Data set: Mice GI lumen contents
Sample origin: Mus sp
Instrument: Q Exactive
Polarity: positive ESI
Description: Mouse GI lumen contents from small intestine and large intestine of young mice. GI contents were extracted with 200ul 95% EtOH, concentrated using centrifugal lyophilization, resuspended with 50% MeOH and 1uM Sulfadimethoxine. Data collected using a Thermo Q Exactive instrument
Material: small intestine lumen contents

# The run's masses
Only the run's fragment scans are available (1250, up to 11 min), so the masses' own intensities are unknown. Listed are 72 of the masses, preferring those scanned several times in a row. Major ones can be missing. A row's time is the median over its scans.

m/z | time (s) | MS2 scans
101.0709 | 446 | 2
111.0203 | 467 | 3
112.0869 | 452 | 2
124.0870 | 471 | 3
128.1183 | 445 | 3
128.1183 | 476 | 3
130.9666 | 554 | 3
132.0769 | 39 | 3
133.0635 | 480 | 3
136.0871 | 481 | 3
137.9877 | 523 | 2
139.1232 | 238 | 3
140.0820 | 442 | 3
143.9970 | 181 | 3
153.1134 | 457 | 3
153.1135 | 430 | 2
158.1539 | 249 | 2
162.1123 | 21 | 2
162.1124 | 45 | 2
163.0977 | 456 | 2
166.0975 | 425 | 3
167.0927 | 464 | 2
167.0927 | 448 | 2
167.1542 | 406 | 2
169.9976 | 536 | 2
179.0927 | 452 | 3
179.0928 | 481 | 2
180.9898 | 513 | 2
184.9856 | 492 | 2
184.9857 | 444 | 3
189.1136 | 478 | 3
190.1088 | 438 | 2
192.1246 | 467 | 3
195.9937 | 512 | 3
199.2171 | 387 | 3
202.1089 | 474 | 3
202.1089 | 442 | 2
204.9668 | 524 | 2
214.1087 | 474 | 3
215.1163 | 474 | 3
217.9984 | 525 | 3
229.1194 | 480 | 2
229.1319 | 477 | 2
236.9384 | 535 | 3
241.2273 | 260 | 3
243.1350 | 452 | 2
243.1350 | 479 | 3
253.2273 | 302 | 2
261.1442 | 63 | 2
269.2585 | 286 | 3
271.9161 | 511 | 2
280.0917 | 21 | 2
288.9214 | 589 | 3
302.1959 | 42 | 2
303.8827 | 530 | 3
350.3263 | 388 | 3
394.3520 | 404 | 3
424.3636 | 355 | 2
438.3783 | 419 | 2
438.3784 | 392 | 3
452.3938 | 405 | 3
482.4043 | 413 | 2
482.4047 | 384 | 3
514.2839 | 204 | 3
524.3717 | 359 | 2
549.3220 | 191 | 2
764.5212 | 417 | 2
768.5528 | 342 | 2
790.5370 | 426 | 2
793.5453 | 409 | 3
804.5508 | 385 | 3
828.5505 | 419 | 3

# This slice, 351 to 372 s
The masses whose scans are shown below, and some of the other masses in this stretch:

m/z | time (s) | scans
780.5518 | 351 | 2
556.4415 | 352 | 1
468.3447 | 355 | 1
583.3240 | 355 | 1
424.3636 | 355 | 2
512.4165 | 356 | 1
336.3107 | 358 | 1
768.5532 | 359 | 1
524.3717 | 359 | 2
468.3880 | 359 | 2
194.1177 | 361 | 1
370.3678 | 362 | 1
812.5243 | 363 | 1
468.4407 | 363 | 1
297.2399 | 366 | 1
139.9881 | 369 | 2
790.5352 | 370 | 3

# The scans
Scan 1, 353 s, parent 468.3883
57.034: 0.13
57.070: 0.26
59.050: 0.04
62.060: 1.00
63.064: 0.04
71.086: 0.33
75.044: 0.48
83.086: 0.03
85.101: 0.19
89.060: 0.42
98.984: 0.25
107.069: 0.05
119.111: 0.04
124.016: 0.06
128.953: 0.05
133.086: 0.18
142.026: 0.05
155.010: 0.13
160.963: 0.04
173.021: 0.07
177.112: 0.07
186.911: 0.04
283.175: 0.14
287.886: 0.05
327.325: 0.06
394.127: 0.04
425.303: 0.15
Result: Best ion formula, uncertain: C24H54NO7+. Estimated probability 0.73. Class: Organooxygen compounds. This scan alone may not settle the call.
Peak formulas, by exact mass: 57.034: C3H5O+ | 57.070: C4H9+ | 59.050: C3H7O+ | 71.086: C5H11+ | 75.044: C3H7O2+ | 85.101: C6H13+ | 107.069: C4H11O3+ | 283.175: C12H27O7+ | 327.325: C21H43O2+

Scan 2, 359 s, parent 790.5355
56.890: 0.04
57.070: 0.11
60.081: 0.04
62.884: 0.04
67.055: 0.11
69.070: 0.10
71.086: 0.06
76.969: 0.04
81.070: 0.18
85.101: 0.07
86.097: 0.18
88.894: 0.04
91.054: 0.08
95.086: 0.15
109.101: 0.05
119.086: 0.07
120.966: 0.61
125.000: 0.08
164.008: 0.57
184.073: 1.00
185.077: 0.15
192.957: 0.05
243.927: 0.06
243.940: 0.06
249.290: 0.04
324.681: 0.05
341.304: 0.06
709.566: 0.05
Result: Best ion formula, uncertain: C43H78NNaO8P+. Estimated probability 0.58. Class: Glycerophospholipids.
Peak formulas, by exact mass: 57.070: C4H9+ | 67.055: C5H7+ | 69.070: C5H9+ | 71.086: C5H11+ | 81.070: C6H9+ | 85.101: C6H13+ | 86.097: C5H12N+ | 91.054: C7H7+ | 95.086: C7H11+ | 109.101: C8H13+ | 119.086: C9H11+ | 164.008: C2H8NNaO4P+ | 341.304: C21H41O3+

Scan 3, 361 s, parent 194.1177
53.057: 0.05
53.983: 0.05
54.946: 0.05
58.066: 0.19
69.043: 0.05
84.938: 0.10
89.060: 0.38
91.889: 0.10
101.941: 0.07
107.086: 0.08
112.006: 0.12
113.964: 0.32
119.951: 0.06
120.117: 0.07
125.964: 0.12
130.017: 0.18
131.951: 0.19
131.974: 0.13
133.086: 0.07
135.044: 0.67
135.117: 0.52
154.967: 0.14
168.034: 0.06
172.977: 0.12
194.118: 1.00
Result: Best ion formula, uncertain: C11H16NO2+. This scan alone may not settle the call. Estimated probability 0.78.
Peak formulas, by exact mass: 58.066: C3H8N+ | 107.086: C8H11+ loss of C3H5NO2 | 135.044: C8H7O2+ loss of C3H9N | 135.117: C10H15+ loss of CHNO2 | 194.118: C11H16NO2+ precursor
Possible structures (probability): (3-carboxyphenyl)methyl-trimethylazanium, C[N+](C)(C)Cc1cccc(C(=O)O)c1 as [M]+ 0.24 | (4-carboxyphenyl)methyl-trimethylazanium, C[N+](C)(C)Cc1ccc(C(=O)O)cc1 as [M]+ 0.13 | 1,3-Benzodioxolylbutanamine, CCC(N)Cc1ccc2c(c1)OCO2 as [M+H]+ 0.05 | not listed 0.58

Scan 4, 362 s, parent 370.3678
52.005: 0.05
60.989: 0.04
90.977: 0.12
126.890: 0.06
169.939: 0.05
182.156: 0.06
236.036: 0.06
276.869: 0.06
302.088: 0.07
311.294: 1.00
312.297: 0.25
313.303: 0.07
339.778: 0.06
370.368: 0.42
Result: Likely Choline stearate, CCCCCCCCCCCCCCCCCC(=O)OCC[N+](C)(C)C or a close isomer (C23H48NO2, [M]+). Estimated probability 0.74. Class: Organonitrogen compounds. This scan alone may not settle the call.
Peak formulas, by exact mass: 311.294: C20H39O2+ loss of C3H9N | 370.368: C23H48NO2+ precursor

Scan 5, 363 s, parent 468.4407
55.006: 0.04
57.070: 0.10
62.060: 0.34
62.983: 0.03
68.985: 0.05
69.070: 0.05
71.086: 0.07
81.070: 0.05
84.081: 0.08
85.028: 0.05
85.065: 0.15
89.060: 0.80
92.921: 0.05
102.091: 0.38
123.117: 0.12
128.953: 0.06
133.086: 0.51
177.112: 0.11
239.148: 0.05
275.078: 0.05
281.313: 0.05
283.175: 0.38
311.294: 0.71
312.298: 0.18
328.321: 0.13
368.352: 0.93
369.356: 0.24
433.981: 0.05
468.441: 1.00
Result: [M+H]+ of C29H57NO3; a weak lead is CCCCCCCCCCCCCCCCCC(=O)OCCN1C(C)(C)CC(O)CC1(C)C or something close to it. Estimated probability 0.51. Class: Fatty Acyls.
Peak formulas, by exact mass: 57.070: C4H9+ | 62.060: C2H8NO+ | 69.070: C5H9+ | 71.086: C5H11+ | 81.070: C6H9+ | 84.081: C5H10N+ | 85.028: C4H5O2+ | 85.065: C5H9O+ | 102.091: C5H12NO+ | 123.117: C9H15+ | 311.294: C20H39O2+ | 328.321: C20H42NO2+ | 368.352: C23H46NO2+ | 468.441: C29H58NO3+ precursor
Possible structures for C29H57NO3 [M+H]+ (probability): CCCCCCCCCCCCCCCCCC(=O)OCCN1C(C)(C)CC(O)CC1(C)C 0.39 | not listed 0.61

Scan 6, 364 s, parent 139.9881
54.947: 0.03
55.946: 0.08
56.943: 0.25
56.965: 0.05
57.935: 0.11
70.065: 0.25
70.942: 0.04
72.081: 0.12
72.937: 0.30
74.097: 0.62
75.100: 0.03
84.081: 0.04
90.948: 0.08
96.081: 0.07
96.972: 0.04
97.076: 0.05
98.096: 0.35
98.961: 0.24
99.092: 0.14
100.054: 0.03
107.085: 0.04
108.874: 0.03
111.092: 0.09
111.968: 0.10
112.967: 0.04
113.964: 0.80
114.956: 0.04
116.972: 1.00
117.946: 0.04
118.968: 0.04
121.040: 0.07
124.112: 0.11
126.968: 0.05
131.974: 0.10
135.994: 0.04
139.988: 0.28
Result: Reads as inorganic or metal-containing ion. This scan alone may not settle the call. Estimated probability 0.78.

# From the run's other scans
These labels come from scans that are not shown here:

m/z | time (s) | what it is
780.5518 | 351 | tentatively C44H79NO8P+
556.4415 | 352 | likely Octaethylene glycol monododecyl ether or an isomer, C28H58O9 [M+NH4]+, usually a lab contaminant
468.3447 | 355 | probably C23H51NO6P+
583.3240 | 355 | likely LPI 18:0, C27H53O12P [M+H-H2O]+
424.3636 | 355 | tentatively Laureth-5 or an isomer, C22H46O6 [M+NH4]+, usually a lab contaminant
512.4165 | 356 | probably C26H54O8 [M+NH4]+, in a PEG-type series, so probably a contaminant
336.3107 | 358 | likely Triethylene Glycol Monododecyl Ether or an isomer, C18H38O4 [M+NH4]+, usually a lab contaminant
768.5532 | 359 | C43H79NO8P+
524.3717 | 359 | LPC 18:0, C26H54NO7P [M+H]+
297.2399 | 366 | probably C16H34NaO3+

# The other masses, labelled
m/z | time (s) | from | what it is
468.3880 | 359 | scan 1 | tentatively C24H54NO7+
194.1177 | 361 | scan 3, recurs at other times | tentatively C11H16NO2+ (perhaps background, or a peak's tail)
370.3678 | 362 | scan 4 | likely Choline stearate or an isomer, C23H48NO2 [M]+
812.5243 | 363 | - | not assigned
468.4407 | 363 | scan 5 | tentatively CCCCCCCCCCCCCCCCCC(=O)OCCN1C(C)(C)CC(O)CC1(C)C or an isomer, C29H57NO3 [M+H]+, usually a lab contaminant
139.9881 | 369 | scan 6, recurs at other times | probably an inorganic or metal-containing ion (perhaps background, or a peak's tail)
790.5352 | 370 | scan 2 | tentatively C43H78NNaO8P+